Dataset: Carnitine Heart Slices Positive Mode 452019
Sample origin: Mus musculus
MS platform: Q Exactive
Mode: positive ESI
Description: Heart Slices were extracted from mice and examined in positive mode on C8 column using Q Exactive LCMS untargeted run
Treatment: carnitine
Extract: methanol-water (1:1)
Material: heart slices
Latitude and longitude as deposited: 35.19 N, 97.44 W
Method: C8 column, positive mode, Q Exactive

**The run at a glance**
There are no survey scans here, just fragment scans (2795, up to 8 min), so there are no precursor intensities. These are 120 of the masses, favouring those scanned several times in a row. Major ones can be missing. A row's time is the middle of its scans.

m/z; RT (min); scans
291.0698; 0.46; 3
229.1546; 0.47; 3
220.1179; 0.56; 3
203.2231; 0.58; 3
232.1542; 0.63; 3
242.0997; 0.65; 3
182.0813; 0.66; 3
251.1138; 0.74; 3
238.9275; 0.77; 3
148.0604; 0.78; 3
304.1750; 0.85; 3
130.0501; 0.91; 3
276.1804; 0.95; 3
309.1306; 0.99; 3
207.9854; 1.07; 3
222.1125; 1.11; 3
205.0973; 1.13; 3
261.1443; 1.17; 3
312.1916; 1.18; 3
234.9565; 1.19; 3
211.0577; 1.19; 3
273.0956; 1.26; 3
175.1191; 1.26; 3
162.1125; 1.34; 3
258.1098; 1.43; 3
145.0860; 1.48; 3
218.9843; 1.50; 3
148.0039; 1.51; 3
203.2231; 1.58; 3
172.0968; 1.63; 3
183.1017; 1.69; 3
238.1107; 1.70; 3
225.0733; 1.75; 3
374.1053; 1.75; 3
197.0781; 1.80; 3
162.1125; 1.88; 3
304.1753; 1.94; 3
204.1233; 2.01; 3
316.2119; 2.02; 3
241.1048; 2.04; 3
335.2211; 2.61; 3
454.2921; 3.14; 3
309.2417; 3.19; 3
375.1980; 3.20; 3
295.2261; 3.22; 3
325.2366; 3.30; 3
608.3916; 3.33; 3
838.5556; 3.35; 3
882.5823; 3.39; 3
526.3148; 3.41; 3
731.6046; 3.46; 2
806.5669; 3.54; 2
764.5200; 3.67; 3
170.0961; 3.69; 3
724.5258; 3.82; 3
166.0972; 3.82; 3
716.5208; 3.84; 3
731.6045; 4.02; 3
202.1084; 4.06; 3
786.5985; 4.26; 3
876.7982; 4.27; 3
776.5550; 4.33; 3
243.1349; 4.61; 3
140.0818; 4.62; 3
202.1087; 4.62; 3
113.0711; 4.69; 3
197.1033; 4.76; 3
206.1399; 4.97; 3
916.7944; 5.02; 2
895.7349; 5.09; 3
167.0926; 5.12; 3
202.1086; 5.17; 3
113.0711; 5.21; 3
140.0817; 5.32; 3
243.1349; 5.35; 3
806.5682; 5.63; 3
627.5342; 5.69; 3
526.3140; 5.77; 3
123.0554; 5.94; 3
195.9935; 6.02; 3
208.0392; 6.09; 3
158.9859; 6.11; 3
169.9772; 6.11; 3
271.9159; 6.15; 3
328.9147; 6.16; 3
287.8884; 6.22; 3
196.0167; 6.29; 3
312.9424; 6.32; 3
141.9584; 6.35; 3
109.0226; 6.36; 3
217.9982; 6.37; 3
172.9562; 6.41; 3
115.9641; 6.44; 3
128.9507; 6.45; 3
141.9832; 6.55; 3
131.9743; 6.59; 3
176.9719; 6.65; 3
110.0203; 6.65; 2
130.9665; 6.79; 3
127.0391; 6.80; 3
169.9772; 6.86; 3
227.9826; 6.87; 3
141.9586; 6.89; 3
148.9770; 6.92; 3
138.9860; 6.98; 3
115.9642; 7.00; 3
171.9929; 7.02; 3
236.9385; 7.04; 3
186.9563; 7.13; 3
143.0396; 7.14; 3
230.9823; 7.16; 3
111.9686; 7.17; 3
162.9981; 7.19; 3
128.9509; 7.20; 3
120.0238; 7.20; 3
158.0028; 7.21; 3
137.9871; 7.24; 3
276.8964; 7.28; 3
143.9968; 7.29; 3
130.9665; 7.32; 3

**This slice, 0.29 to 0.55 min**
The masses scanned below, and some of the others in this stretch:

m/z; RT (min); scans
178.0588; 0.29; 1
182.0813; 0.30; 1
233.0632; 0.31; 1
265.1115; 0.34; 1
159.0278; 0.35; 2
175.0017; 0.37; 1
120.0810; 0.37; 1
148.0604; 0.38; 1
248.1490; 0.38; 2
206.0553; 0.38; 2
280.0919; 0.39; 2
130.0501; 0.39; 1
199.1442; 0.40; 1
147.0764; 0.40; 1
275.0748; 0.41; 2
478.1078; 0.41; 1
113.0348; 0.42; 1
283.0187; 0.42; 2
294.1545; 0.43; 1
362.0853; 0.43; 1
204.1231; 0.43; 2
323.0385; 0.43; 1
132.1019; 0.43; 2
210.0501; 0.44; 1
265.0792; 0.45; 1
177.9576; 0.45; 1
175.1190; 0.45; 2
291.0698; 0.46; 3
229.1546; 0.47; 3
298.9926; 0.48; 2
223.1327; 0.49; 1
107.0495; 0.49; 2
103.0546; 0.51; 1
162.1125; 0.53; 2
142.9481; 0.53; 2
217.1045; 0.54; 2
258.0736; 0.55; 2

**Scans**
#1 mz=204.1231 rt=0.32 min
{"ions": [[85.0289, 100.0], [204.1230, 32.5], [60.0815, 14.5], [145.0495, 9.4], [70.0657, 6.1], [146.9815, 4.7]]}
Neutral losses: C3H9N (trimethylamine) to 145.0495. Characteristic ions: 85.0289 acylcarnitine marker, 60.0815 protonated trimethylamine. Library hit: Acetylcarnitine; C9H18NO4; [M]+; C[N+](C)(C)CC(CC(=O)O)OC(C)=O. Shorthand CAR 2:0. Class: Lipids and lipid-like molecules > Fatty Acyls.

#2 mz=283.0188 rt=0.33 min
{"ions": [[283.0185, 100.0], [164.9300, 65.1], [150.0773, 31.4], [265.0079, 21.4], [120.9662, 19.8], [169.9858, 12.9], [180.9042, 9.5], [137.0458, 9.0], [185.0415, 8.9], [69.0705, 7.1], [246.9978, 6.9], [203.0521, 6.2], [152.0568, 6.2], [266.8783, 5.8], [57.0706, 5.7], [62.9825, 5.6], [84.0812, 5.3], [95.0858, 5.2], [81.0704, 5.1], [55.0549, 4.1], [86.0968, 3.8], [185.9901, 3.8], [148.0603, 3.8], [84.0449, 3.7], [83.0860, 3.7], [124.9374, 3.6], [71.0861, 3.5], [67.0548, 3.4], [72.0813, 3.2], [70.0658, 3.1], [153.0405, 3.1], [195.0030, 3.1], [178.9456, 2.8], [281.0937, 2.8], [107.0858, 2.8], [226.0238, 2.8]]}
Assigned ions: 265.0079 C6H11NaO8P+, 185.0415 C6H10NaO5+, 69.0705 C5H9+. Likely formula C6H13O9P ([M+Na]+, ion C6H13NaO9P+).

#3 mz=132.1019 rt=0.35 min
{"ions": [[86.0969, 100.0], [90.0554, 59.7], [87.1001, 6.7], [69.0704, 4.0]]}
Assigned ions: 90.0554 C3H8NO2+, 86.0969 C5H12N+. Composition C6H14NO2+; not identified further.

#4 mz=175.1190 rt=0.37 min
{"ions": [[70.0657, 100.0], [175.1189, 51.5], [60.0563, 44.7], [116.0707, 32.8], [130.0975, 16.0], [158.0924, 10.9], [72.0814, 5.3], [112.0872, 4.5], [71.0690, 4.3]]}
Fragment formulas: 158.0924 C6H12N3O2+, 130.0975 C5H12N3O+, 116.0707 C5H10NO2+, 70.0657 C4H8N+. Putatively Arginine (C6H14N4O2, [M+H]+): N=C(N)NCCCC(N)C(=O)O. (Organic acids and derivatives / Carboxylic acids and derivatives)

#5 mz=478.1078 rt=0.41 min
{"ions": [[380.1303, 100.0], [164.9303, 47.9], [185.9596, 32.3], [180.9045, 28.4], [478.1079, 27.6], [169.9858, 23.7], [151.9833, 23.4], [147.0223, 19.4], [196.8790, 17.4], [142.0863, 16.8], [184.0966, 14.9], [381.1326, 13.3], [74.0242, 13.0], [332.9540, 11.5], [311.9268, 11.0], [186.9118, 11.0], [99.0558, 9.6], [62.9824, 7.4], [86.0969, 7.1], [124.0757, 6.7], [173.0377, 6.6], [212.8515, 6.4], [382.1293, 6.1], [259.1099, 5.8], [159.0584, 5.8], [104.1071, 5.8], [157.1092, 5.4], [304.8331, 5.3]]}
By mass alone: 104.1071 C5H14NO+, 99.0558 C4H7N2O+, 86.0969 C5H12N+, 74.0242 C2H4NO2+.

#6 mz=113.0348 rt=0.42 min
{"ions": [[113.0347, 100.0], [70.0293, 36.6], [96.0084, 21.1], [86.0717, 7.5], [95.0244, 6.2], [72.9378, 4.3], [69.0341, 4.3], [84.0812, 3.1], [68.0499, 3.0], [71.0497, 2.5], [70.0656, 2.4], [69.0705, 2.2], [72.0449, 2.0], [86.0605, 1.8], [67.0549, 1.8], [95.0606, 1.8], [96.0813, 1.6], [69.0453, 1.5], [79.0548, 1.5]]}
Fragments: 96.0084 C4H2NO2+, 95.0244 C4H3N2O+, 70.0293 C3H4NO+, 69.0453 C3H5N2+. Likely Uracil, O=c1cc[nH]c(=O)[nH]1 (C4H4N2O2, [M+H]+).
Possible structures for C4H4N2O2 [M+H]+ (probability):
Uracil, O=c1cc[nH]c(=O)[nH]1 0.78
none of these 0.22

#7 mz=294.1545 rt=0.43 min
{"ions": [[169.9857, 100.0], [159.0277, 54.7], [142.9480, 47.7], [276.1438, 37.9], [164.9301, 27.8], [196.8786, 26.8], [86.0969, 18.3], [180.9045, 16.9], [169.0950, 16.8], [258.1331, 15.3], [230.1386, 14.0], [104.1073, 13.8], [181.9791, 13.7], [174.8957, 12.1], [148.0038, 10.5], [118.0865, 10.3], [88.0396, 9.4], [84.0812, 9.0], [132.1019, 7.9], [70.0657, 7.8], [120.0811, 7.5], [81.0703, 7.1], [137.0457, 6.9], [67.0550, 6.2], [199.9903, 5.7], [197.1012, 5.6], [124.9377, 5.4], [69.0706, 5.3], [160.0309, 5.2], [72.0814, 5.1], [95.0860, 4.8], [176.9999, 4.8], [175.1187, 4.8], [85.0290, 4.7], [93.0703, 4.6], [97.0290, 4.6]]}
Ion formula probably C12H24NO7+. This scan alone may not settle the call. Much of the strong signal is not assigned to this ion.

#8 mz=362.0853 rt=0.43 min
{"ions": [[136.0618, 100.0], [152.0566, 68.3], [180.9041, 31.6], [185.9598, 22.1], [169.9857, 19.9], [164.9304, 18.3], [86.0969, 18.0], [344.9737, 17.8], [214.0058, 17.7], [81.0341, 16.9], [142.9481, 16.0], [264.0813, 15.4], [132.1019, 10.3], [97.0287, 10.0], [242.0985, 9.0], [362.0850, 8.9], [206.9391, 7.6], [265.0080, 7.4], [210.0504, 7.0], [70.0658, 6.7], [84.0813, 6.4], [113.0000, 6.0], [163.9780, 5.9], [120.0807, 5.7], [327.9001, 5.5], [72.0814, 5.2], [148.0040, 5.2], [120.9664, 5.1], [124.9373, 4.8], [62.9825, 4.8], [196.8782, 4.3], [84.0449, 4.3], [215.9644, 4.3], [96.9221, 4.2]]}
Likely formula C11H16N5O7P ([M+H]+, ion C11H17N5O7P+).

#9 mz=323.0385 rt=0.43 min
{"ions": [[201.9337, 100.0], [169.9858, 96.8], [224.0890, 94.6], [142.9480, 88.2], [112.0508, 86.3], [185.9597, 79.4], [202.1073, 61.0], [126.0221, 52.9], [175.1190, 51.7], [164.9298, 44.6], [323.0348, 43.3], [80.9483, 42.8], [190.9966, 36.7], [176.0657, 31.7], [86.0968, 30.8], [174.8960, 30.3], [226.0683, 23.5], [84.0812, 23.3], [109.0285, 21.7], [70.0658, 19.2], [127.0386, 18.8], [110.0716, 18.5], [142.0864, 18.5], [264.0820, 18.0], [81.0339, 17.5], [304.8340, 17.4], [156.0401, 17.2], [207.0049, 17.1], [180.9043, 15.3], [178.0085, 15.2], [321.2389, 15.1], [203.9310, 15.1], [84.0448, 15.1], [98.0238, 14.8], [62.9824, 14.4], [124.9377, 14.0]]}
Neutral losses: C5H8O4 to 190.9966. By mass alone: 112.0508 C4H6N3O+, 109.0285 C6H5O2+, 86.0968 C5H12N+, 84.0812 C5H10N+, 70.0658 C4H8N+. Possible markers: 86.0968 (leucine or isoleucine immonium), 84.0812 (lysine or pipecolate immonium), 70.0658 (proline immonium).

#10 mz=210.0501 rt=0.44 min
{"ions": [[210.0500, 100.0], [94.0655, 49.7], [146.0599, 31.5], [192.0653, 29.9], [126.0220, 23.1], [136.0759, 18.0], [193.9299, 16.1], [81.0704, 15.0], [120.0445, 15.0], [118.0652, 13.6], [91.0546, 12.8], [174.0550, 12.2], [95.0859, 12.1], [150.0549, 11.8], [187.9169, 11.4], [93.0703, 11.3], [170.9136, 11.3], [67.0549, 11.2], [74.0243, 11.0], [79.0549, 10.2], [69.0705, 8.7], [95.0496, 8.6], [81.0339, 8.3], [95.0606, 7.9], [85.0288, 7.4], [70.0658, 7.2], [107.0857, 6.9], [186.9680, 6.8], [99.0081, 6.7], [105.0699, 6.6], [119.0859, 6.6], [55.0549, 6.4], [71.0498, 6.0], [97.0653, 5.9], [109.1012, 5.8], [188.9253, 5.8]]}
By mass alone: 99.0081 C4H3O3+, 95.0606 C5H7N2+, 85.0288 C4H5O2+, 81.0339 C5H5O+, 74.0243 C2H4NO2+.

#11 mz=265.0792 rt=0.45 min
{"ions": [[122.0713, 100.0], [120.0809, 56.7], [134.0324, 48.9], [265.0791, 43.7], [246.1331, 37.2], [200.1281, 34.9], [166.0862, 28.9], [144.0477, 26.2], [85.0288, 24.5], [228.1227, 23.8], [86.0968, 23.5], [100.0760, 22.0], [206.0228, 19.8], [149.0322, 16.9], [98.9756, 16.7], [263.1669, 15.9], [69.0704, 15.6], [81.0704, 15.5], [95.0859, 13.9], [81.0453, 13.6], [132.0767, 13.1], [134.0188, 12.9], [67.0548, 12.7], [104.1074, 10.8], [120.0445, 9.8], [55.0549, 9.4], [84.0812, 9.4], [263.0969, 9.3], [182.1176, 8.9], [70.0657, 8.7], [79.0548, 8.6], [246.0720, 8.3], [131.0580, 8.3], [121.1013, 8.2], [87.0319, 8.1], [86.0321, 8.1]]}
Peaks explained: 166.0862 C9H12NO2+, 120.0809 C8H10N+, 86.0968 C5H12N+, 85.0288 C4H5O2+. Ion formula probably C10H14N2NaO5+.
Possible structures for C10H14N2O5 [M+Na]+ (probability):
Thymidine, Cc1cn(C2CC(O)C(CO)O2)c(=O)[nH]c1=O 0.42
none of these 0.58

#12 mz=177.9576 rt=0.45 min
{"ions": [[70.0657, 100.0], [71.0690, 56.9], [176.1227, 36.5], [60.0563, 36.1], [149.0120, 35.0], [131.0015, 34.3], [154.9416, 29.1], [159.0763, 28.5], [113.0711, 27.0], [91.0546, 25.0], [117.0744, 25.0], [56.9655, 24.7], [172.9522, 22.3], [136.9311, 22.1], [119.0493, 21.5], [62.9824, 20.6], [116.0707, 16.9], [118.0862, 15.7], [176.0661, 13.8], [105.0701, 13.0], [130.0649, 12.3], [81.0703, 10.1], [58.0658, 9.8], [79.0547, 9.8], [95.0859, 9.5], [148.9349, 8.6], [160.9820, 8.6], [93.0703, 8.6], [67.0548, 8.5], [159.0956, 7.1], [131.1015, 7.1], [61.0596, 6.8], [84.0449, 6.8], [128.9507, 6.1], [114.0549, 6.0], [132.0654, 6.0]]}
Likely inorganic or metal-containing ion. This scan alone may not settle the call.

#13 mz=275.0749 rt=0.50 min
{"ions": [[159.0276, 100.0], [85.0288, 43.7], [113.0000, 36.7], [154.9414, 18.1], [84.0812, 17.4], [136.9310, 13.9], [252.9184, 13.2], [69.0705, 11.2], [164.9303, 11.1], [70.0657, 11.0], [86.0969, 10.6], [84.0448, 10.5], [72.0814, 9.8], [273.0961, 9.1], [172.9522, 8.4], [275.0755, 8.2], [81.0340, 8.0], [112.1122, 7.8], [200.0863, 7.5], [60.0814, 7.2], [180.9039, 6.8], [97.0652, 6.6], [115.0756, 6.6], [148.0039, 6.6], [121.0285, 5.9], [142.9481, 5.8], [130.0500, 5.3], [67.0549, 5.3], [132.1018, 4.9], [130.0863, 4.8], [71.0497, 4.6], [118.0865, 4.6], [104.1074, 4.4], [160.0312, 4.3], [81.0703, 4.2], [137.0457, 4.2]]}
Peaks explained: 159.0276 C5H4N4NaO+, 85.0288 C4H5O2+. Likely formula C10H12N4O4 ([M+Na]+, ion C10H12N4NaO4+).
Possible structures for C10H12N4O4 [M+Na]+ (probability):
Deoxyinosine, O=c1[nH]cnc2c1ncn2C1CC(O)C(CO)O1 0.31
none of these 0.69

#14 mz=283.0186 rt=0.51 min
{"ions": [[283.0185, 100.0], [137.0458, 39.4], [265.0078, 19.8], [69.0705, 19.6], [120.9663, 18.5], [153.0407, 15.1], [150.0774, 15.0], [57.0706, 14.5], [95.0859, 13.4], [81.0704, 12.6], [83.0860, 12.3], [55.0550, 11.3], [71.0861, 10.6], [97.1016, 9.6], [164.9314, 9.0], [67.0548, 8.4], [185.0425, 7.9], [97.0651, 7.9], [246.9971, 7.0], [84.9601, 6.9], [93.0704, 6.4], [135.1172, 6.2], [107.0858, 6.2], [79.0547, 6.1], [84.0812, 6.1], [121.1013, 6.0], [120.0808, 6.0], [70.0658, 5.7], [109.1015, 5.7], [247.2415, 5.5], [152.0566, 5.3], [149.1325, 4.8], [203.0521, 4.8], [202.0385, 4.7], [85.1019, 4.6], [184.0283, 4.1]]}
Candidate ion formulas, none certain: C10H12BrN4O+, score 0.38. Neutral losses: HPO3 to 203.0521, H3PO4 to 185.0425, C6H10O5 to 120.9663. By mass alone: 81.0704 C6H9+, 71.0861 C5H11+, 69.0705 C5H9+, 57.0706 C4H9+, 55.0550 C4H7+.

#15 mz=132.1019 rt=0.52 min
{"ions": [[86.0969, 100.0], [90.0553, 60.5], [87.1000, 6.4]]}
Assigned product ions: 90.0553 C3H8NO2+, 86.0969 C5H12N+. Composition C6H14NO2+; not identified further. Likely class: Carboxylic acids and derivatives.

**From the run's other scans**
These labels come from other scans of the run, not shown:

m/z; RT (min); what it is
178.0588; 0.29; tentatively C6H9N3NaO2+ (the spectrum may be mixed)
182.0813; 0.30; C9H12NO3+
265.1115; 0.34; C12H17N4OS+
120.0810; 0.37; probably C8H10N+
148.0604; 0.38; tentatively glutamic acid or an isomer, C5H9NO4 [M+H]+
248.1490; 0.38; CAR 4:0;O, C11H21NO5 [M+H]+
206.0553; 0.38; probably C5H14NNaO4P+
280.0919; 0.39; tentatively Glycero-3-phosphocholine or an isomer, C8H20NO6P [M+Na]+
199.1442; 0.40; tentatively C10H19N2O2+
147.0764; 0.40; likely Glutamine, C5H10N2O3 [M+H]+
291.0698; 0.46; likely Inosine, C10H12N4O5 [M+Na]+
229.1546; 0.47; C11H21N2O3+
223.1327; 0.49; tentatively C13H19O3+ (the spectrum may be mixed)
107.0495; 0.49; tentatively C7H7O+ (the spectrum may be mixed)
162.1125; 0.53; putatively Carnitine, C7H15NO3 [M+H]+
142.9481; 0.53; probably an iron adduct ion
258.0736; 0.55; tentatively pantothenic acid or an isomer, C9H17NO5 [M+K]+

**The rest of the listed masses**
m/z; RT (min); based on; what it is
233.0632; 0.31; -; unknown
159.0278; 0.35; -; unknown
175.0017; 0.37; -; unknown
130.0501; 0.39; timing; probably [M+H-NH3]+ of the molecule that gives 147.0764 (likely Glutamine)
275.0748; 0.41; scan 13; probably C10H12N4O4 [M+Na]+
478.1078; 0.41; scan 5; unknown
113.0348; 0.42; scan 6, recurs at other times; likely Uracil, C4H4N2O2 [M+H]+ (perhaps background, or a peak's tail)
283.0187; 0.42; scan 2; probably C6H13O9P [M+Na]+
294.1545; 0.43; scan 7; tentatively C12H24NO7+ (the spectrum may be mixed)
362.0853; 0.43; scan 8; probably C11H16N5O7P [M+H]+
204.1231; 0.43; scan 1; putatively Acetylcarnitine, C9H18NO4 [M]+
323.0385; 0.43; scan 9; unknown
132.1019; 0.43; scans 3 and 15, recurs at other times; C6H14NO2+ (perhaps background, or a peak's tail)
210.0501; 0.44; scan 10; unknown
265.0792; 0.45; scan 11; tentatively C10H14N2NaO5+
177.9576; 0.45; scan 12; probably an inorganic or metal-containing ion
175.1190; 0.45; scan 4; putatively Arginine, C6H14N4O2 [M+H]+
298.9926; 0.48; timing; probably [M+K]+ of the molecule that gives 283.0187 (C6H13O9P)
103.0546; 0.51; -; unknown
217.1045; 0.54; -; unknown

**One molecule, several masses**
- At 0.40 min, 2 masses probably come from one molecule, likely Glutamine (C5H10N2O3): 147.0764 [M+H]+ and 130.0501 [M+H-NH3]+.
- At 0.42 min, 2 masses probably come from one molecule, C6H13O9P: 283.0187 [M+Na]+ and 298.9926 [M+K]+.